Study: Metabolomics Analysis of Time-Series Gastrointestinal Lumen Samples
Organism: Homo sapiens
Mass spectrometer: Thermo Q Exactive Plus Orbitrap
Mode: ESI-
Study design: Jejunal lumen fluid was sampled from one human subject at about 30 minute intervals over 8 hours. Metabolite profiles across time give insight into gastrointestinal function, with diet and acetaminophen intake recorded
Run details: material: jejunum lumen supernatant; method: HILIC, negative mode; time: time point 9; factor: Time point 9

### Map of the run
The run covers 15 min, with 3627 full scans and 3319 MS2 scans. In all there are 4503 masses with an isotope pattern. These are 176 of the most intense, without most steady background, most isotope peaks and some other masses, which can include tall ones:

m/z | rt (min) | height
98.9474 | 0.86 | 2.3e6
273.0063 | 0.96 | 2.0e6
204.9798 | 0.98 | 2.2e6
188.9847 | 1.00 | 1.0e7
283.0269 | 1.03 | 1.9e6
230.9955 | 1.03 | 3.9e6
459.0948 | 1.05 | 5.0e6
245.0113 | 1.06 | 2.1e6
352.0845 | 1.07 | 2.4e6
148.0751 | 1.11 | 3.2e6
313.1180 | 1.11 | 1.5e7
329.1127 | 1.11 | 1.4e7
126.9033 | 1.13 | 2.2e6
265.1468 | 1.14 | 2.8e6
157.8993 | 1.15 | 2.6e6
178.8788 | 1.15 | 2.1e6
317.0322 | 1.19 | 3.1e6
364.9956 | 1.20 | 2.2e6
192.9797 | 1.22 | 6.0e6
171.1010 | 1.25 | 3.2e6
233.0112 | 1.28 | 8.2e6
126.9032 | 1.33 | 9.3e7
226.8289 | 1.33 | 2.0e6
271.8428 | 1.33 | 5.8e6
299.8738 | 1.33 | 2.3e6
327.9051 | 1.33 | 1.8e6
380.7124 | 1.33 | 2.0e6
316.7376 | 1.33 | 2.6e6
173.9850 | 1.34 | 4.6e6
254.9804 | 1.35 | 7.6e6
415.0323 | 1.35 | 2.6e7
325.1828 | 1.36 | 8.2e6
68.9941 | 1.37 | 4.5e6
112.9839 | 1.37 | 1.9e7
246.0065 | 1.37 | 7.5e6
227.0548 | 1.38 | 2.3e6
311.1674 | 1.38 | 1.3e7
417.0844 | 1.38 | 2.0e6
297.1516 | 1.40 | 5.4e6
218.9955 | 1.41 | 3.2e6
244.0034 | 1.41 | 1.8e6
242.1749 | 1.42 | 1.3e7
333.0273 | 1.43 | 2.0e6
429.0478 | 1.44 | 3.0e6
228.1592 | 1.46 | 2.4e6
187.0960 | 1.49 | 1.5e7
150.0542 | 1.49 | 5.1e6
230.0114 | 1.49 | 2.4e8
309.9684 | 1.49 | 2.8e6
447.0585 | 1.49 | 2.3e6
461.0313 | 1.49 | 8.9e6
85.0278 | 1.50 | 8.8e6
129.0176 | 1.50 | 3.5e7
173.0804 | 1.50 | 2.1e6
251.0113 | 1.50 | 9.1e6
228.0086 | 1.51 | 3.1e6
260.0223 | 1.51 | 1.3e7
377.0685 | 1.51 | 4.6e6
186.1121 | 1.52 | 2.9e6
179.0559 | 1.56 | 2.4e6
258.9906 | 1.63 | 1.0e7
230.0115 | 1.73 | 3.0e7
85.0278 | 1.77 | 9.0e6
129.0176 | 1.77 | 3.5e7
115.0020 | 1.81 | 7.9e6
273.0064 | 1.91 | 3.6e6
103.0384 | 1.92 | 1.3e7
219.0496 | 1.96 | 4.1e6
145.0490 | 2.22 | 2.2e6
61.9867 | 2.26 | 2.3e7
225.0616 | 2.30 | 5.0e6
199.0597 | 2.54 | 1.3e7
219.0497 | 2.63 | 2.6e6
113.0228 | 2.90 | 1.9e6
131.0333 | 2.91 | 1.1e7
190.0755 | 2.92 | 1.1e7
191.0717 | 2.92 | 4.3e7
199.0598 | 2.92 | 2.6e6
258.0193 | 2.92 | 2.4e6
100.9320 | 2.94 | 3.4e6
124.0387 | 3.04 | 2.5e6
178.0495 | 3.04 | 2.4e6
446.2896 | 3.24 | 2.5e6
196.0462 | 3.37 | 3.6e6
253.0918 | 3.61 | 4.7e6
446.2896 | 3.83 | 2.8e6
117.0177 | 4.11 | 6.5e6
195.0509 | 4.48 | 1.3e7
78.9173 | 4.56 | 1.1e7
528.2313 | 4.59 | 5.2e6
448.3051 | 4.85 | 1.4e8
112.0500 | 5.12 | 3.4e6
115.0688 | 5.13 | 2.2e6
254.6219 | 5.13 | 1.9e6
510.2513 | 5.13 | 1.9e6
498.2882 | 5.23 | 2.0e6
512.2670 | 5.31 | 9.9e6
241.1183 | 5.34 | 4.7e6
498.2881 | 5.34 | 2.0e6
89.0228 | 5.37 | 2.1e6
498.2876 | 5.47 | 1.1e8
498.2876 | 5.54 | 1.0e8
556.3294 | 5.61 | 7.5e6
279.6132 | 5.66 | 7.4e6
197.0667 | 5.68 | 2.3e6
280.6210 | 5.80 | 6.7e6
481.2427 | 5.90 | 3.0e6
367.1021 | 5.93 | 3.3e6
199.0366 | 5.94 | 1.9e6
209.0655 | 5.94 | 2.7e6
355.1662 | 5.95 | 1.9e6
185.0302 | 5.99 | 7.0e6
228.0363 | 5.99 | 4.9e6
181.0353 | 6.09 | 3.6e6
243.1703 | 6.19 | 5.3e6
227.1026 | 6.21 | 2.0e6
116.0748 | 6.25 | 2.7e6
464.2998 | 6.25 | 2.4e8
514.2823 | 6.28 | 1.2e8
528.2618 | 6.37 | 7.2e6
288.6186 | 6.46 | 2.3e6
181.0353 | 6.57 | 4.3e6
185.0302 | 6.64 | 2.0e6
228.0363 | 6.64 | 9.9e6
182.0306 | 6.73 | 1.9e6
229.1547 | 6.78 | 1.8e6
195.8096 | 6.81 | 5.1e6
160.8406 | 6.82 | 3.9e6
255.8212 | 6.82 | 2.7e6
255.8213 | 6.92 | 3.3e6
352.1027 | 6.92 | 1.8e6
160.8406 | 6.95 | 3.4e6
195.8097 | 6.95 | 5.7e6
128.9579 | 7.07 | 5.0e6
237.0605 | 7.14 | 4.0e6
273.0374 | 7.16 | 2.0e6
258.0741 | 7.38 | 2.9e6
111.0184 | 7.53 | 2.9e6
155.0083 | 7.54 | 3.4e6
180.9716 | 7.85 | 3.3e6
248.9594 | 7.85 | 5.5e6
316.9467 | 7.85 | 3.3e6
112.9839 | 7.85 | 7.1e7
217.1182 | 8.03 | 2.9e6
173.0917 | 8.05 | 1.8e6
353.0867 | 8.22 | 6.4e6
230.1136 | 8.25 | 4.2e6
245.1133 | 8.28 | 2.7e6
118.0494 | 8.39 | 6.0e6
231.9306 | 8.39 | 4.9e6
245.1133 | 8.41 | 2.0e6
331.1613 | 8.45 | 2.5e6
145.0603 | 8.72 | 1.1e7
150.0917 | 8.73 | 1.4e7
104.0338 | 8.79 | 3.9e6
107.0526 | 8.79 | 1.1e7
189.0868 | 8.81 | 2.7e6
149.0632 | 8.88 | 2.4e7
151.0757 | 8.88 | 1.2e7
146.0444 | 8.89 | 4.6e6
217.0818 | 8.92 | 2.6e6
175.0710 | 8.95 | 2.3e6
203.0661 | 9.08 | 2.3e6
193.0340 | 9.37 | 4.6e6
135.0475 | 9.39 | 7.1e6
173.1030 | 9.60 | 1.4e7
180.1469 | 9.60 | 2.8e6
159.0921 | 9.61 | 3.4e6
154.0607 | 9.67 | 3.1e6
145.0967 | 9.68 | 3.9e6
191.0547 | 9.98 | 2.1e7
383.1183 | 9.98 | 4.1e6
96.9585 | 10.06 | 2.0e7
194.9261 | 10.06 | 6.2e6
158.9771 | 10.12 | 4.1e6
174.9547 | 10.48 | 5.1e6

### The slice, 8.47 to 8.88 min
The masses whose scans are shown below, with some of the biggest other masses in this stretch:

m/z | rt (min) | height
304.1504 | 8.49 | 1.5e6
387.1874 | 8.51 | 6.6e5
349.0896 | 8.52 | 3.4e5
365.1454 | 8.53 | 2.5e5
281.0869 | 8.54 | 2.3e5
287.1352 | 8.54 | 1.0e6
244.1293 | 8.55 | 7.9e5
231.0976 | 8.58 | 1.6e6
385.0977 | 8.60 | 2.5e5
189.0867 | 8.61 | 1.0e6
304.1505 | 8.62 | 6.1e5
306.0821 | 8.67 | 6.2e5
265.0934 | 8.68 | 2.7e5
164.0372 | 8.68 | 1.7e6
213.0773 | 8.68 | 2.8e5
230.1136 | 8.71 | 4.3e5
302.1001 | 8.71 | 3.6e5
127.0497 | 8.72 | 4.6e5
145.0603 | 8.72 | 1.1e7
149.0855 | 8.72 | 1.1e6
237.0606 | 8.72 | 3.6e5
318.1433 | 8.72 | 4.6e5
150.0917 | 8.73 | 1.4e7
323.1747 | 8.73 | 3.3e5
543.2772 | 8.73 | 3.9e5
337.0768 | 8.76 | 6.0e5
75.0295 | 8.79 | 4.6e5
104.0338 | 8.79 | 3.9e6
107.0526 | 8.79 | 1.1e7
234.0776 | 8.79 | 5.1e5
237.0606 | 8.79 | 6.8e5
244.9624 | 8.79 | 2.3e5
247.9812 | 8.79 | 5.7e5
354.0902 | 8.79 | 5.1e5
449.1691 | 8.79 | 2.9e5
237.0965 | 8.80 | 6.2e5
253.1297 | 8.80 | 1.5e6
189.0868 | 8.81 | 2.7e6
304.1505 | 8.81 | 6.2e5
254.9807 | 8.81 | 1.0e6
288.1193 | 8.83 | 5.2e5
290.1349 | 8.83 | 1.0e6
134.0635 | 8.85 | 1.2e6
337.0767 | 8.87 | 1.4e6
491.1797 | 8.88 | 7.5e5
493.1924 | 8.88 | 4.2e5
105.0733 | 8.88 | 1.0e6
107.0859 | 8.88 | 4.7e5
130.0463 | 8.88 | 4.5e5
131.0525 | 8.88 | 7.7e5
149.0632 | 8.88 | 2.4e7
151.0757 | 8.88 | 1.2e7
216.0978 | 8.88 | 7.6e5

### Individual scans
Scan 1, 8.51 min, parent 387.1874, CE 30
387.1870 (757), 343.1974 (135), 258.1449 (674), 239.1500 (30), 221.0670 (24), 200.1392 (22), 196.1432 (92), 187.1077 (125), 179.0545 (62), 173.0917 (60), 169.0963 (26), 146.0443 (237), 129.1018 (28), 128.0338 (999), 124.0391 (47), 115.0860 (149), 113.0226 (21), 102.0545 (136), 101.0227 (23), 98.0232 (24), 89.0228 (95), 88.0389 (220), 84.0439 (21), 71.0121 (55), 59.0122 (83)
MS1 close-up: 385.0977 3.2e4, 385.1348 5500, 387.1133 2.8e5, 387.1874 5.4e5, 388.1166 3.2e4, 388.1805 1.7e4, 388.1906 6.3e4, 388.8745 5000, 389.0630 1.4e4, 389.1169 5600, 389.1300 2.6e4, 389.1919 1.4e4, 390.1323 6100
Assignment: Composition C16H27N4O7-; not identified further.
Peak formulas, by exact mass:
387.1870 precursor
343.1974 C15H27N4O5- (CO2 lost)
196.1432 C10H18N3O- (C6H9NO6 lost)
187.1077 C8H15N2O3-
179.0545 C6H11O6-
173.0917 C7H13N2O3-
146.0443 C5H8NO4-
128.0338 C5H6NO3-
124.0391 C6H6NO2-
115.0860 C5H11N2O-
102.0545 C4H8NO2-
89.0228 C3H5O3-
88.0389 C3H6NO2-

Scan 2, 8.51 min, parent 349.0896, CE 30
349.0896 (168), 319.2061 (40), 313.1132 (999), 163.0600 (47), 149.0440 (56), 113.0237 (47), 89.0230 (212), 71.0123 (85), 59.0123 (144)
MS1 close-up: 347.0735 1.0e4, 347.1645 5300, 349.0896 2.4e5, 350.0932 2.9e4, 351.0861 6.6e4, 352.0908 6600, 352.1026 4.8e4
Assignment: C11H22ClO10-; most likely C11H22O10 as [M+Cl]-. No structure assigned.

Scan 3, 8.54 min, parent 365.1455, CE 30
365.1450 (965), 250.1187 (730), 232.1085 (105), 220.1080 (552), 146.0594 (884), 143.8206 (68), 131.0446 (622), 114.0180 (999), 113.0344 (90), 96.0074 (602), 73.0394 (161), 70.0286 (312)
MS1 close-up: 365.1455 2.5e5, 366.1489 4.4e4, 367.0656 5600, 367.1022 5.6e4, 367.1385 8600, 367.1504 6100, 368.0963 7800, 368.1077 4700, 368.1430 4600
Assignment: [M-H]- of C16H22N4O6; a weak lead is Ser-Phe-Asn, NC(=O)CC(NC(=O)C(Cc1ccccc1)NC(=O)C(N)CO)C(=O)O or something close to it. Class: Polypeptides.
Peak formulas, by exact mass:
365.1450 precursor
232.1085 C14H16O3-•
220.1080 C11H14N3O2- (C5H7NO4 lost)
146.0594 C9H8NO-
131.0446 C4H7N2O3-
114.0180 C4H4NO3-
113.0344 C4H5N2O2-
96.0074 C4H2NO2-
73.0394 C2H5N2O-
70.0286 C3H4NO-

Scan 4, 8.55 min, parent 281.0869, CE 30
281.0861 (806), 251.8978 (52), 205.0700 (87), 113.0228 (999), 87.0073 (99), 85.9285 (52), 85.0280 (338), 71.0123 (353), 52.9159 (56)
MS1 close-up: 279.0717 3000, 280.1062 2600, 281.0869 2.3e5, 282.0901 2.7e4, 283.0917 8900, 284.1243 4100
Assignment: C10H17O9-; most likely C10H18O9 as [M-H]-. No structure assigned.
Peak formulas, by exact mass:
281.0861 precursor
205.0700 C8H13O6- (C2H4O3 lost)
113.0228 C5H5O3- (C5H12O6 lost)
87.0073 C3H3O3- (C7H14O6 lost)
85.0280 C4H5O2- (C6H12O7 lost)
71.0123 C3H3O2-

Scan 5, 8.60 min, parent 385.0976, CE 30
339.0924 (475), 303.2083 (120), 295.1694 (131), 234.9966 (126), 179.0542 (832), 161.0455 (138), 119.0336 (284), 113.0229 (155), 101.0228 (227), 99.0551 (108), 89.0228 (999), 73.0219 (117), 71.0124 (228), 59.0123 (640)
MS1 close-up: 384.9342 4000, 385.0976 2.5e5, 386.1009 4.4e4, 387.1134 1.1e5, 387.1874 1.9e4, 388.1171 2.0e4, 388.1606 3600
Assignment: Tentative composition C13H21O13-.
Peak formulas, by exact mass:
179.0542 C6H11O6-
119.0336 C4H7O4-
113.0229 C5H5O3-
101.0228 C4H5O3-
89.0228 C3H5O3-
71.0124 C3H3O2-
59.0123 C2H3O2-

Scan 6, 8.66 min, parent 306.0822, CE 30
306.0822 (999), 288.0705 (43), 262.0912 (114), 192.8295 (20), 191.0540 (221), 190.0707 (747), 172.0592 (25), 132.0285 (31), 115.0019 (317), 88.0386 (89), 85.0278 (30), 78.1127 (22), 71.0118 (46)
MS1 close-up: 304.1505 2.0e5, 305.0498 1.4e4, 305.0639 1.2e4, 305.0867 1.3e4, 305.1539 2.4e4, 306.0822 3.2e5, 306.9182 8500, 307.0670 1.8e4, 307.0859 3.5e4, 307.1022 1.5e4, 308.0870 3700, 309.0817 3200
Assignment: Tentative composition C11H16NO9-.
Peak formulas, by exact mass:
306.0822 precursor
288.0705 C11H14NO8- (H2O lost)
262.0912 C10H16NO7- (CO2 lost)
191.0540 C7H11O6- (C4H5NO3 lost)
190.0707 C7H12NO5- (C4H4O4 lost)
132.0285 C4H6NO4- (C7H10O5 lost)
115.0019 C4H3O4- (C7H13NO5 lost)
88.0386 C3H6NO2-
85.0278 C4H5O2-

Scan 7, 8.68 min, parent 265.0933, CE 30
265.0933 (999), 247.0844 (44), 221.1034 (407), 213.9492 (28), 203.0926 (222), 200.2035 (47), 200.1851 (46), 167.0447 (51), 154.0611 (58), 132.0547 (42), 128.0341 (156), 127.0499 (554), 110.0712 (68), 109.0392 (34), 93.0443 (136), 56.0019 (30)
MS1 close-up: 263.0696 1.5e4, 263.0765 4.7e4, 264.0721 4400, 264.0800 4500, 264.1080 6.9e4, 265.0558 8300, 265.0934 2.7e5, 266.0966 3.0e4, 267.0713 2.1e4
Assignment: [M-H]- of C11H14N4O4; a weak lead is O=C1CCC(C(=O)NC(Cc2cnc[nH]2)C(=O)O)N1 or something close to it.
Peak formulas, by exact mass:
265.0933 precursor
221.1034 C10H13N4O2- (CO2 lost)
203.0926 C10H11N4O- (CH2O3 lost)
167.0447 C7H7N2O3- (C4H6N2O lost)
154.0611 C6H8N3O2- (C5H5NO2 lost)
132.0547 C7H6N3- (C4H7NO4 lost)
128.0341 C5H6NO3- (C6H7N3O lost)
127.0499 C5H7N2O2- (C6H6N2O2 lost)
110.0712 C5H8N3- (C6H5NO4 lost)
109.0392 C5H5N2O- (C6H8N2O3 lost)
93.0443 C5H5N2- (C6H8N2O4 lost)

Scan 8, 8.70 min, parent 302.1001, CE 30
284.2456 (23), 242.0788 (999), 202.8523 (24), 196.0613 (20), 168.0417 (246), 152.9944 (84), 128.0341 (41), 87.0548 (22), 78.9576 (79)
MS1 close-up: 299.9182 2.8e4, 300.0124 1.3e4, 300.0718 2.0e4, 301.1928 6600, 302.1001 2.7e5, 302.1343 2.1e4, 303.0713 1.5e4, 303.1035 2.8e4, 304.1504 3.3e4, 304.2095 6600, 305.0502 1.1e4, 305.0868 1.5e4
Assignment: Likely Glycero-3-phosphocholine, C[N+](C)(C)CCOP(=O)([O-])OCC(O)CO (C8H20NO6P, [M+HCOO]-).
Peak formulas, by exact mass:
242.0788 C7H17NO6P- (*[N+](C)(C)CCOP(=O)([O-])OCC(O)CO)
168.0417 C4H11NO4P- (C5H10O4 lost)
152.9944 C3H6O5P- glycerophosphate minus water
128.0341 C5H6NO3-
78.9576 O3P- metaphosphate
Chance of each structure for C8H20NO6P [M+HCOO]-:
Glycero-3-phosphocholine, C[N+](C)(C)CCOP(=O)([O-])OCC(O)CO (73%)
not listed (27%)

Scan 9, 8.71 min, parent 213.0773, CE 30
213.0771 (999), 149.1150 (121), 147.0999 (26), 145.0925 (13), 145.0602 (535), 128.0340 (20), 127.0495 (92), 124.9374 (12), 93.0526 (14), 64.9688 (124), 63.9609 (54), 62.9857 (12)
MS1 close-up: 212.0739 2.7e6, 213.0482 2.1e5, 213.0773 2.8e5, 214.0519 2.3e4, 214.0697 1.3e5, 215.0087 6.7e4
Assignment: Formula: undetermined. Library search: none.

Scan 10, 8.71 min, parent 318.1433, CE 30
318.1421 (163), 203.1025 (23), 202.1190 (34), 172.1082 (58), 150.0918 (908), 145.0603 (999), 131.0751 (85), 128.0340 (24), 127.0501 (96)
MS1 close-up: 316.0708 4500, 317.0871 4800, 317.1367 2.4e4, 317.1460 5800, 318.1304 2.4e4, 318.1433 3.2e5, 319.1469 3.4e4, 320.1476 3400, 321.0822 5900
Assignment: By mass alone: 150.0918 C9H12NO-, 145.0603 C5H9N2O3-. Ranked ion formulas (unconfirmed): C16H20N3O4- 0.28. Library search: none.

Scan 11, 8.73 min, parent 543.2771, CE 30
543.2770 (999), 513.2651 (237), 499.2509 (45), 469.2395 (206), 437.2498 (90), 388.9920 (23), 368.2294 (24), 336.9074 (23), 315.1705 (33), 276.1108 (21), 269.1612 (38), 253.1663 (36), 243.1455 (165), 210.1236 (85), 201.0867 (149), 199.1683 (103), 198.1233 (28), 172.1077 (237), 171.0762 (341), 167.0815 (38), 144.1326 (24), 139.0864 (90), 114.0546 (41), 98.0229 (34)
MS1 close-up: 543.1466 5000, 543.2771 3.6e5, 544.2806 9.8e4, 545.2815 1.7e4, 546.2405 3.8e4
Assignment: Losses from the precursor: CH2O to 513.2651. By mass alone: 114.0546 C5H8NO2-. Formula: undetermined. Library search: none.

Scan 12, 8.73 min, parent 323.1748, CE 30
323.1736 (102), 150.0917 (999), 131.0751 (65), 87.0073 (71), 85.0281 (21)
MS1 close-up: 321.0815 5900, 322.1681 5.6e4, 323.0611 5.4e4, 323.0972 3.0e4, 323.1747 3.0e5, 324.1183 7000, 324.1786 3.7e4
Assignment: By mass alone: 150.0917 C9H12NO-, 87.0073 C3H3O3-. Formula: undetermined. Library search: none.

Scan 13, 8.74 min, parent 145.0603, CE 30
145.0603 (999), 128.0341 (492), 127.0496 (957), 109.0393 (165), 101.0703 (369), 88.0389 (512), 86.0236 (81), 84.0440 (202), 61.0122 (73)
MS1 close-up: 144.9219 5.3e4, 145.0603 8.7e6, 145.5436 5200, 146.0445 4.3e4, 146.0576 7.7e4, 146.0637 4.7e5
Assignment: Composition C5H9N2O3-; not identified further. Class: Carboxylic acids and derivatives. May be an in-source fragment.
Peak formulas, by exact mass:
145.0603 precursor
128.0341 C5H6NO3- (NH3 lost)
127.0496 C5H7N2O2- (H2O lost)
109.0393 C5H5N2O- (2 H2O lost)
101.0703 C4H9N2O- (CO2 lost)
88.0389 C3H6NO2- (C2H3NO lost)
86.0236 C3H4NO2- (C2H5NO lost)
84.0440 C4H6NO- (CH3NO2 lost)

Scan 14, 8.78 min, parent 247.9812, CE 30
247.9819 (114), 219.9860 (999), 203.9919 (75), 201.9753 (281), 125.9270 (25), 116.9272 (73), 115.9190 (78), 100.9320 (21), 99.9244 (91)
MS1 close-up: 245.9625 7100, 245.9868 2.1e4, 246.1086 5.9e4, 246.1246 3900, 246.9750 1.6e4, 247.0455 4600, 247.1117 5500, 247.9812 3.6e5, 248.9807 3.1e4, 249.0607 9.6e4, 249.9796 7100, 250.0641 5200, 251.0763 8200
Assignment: Probably not a sample metabolite as such: iron adduct ion, FeCH10N3O8-.

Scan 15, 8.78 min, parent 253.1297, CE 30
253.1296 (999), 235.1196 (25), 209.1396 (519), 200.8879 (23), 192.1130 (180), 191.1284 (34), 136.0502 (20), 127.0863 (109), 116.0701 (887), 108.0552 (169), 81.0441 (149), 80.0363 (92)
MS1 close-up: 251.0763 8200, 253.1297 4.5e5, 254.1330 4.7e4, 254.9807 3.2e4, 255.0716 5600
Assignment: [M-H]- of C11H18N4O3; a weak lead is histidyl-dl-valine, CC(C)C(NC(=O)C(N)Cc1cnc[nH]1)C(=O)O or something close to it.
Peak formulas, by exact mass:
253.1296 precursor
209.1396 C10H17N4O- (CO2 lost)
192.1130 C10H14N3O- (CH3NO2 lost)
127.0863 C6H11N2O- (C5H6N2O2 lost)
116.0701 C5H10NO2- (C6H7N3O lost)
108.0552 C5H6N3- (C6H11NO3 lost)
81.0441 C4H5N2- (C7H12N2O3 lost)
80.0363 C4H4N2-•
Chance of each structure for C11H18N4O3 [M-H]-:
histidyl-dl-valine, CC(C)C(NC(=O)C(N)Cc1cnc[nH]1)C(=O)O (26%)
not listed (74%)

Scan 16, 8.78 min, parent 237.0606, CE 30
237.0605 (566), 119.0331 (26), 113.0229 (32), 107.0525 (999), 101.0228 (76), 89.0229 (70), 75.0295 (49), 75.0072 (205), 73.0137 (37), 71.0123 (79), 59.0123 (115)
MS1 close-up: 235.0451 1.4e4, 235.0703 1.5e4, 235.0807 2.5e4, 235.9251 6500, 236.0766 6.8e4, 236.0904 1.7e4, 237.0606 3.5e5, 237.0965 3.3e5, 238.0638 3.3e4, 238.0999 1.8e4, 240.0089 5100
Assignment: Composition C8H13O8-; not identified further. Much of the strong signal is not assigned to this ion.

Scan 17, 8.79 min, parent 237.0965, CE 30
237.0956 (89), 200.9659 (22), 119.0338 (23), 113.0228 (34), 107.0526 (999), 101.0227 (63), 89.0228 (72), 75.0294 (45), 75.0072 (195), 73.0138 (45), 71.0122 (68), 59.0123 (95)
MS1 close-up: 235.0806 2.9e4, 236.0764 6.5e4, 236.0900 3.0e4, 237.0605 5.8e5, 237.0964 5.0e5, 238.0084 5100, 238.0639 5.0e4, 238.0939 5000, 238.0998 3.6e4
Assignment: By mass alone: 101.0227 C4H5O3-, 89.0228 C3H5O3-, 75.0072 C2H3O3-, 71.0122 C3H3O2-, 59.0123 C2H3O2-. Formula: undetermined. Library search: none. The spectrum may be mixed.

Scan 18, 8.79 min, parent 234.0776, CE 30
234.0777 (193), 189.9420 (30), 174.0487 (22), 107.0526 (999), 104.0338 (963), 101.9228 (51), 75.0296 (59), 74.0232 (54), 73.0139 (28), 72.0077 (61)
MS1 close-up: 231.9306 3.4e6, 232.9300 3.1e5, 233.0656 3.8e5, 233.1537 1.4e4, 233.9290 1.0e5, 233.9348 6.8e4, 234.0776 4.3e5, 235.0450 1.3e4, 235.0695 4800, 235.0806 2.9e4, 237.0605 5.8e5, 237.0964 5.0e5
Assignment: By mass alone: 104.0338 C3H6NO3-, 74.0232 C2H4NO2-, 72.0077 C2H2NO2-. Formula: undetermined. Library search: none.

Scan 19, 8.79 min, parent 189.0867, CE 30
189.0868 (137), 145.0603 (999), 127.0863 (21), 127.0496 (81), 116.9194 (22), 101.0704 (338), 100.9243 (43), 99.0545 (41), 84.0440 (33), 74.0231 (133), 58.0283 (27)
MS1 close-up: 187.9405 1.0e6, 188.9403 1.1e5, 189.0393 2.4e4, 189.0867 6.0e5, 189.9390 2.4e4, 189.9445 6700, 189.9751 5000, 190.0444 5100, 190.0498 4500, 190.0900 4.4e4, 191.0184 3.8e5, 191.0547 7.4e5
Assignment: [M-H]- of C7H14N2O4; a weak lead is alanyl-threonine, CC(N)C(=O)NC(C(=O)O)C(C)O or something close to it.
Peak formulas, by exact mass:
189.0868 precursor
145.0603 C5H9N2O3- (C2H4O lost)
127.0496 C5H7N2O2- (C2H6O2 lost)
101.0704 C4H9N2O- (C3H4O3 lost)
99.0545 C4H7N2O- (C3H6O3 lost)
74.0231 C2H4NO2- (C5H9NO2 lost)

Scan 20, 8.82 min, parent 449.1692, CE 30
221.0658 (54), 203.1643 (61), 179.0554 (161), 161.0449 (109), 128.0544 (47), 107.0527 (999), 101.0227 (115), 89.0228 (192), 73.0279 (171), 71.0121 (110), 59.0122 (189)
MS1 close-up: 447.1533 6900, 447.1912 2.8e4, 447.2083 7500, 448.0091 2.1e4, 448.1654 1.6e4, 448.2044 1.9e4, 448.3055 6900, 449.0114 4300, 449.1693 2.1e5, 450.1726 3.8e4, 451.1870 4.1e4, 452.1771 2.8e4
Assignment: By mass alone: 101.0227 C4H5O3-, 89.0228 C3H5O3-, 73.0279 C3H5O2-, 59.0122 C2H3O2-. Commonly read as 89.0228 (lactate), though other structures fit. Formula: undetermined. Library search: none.

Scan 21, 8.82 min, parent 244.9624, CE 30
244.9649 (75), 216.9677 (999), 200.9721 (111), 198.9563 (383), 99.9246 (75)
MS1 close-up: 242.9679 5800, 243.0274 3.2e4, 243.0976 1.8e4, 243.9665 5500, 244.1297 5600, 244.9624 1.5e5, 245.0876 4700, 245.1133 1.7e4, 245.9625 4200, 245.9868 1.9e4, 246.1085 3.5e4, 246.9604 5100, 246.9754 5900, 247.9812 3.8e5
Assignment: Likely inorganic or metal-containing ion.

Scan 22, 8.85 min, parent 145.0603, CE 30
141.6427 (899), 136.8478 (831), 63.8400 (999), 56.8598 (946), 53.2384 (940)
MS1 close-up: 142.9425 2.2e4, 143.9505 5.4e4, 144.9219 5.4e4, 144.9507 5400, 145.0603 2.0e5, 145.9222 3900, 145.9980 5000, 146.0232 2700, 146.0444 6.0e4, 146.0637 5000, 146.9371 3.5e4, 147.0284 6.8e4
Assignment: Tentative composition C5H9N2O3-. A better scan would help confirm this. Much of the strong signal is not assigned to this ion.

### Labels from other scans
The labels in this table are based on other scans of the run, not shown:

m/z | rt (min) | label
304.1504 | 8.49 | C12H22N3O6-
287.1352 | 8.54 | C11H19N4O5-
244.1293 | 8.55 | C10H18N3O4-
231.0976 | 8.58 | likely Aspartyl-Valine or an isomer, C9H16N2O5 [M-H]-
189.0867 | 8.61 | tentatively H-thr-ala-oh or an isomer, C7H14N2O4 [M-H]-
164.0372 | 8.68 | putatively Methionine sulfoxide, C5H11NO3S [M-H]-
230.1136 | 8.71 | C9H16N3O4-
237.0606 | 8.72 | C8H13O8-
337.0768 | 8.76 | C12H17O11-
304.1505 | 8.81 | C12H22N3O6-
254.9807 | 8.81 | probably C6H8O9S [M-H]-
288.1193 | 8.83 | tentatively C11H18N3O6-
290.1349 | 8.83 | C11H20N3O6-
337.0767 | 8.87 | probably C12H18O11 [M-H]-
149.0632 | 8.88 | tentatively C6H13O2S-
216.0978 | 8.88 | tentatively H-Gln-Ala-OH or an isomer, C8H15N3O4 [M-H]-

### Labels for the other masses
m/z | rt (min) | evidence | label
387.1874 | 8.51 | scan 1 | C16H27N4O7-
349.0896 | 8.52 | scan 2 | probably C11H22O10 [M+Cl]-
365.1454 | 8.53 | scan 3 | tentatively Ser-Phe-Asn or an isomer, C16H22N4O6 [M-H]-
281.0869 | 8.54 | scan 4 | probably C10H18O9 [M-H]-
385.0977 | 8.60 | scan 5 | tentatively C13H21O13-
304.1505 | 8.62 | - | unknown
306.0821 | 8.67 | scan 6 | tentatively C11H16NO9-
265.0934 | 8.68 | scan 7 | tentatively O=C1CCC(C(=O)NC(Cc2cnc[nH]2)C(=O)O)N1 or an isomer, C11H14N4O4 [M-H]-
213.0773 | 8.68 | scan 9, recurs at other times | unknown (perhaps background, or a peak's tail)
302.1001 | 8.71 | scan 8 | likely Glycero-3-phosphocholine, C8H20NO6P [M+HCOO]-
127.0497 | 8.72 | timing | probably an in-source fragment of the molecule that gives 145.0603 (C5H9N2O3-)
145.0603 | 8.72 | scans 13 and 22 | C5H9N2O3-
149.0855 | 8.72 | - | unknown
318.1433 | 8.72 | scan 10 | unknown
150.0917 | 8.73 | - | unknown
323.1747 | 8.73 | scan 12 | unknown
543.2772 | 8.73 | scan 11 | unknown
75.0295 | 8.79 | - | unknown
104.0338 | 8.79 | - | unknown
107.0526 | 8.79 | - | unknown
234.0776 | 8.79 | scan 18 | unknown
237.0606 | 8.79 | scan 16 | probably C8H13O8- (the spectrum may be mixed)
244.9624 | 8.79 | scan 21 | probably an inorganic or metal-containing ion
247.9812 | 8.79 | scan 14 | probably an iron adduct ion
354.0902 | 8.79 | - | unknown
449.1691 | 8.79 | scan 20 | unknown
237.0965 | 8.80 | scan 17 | unknown
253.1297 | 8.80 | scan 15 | tentatively histidyl-dl-valine or an isomer, C11H18N4O3 [M-H]-
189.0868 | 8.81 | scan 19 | tentatively alanyl-threonine or an isomer, C7H14N2O4 [M-H]-
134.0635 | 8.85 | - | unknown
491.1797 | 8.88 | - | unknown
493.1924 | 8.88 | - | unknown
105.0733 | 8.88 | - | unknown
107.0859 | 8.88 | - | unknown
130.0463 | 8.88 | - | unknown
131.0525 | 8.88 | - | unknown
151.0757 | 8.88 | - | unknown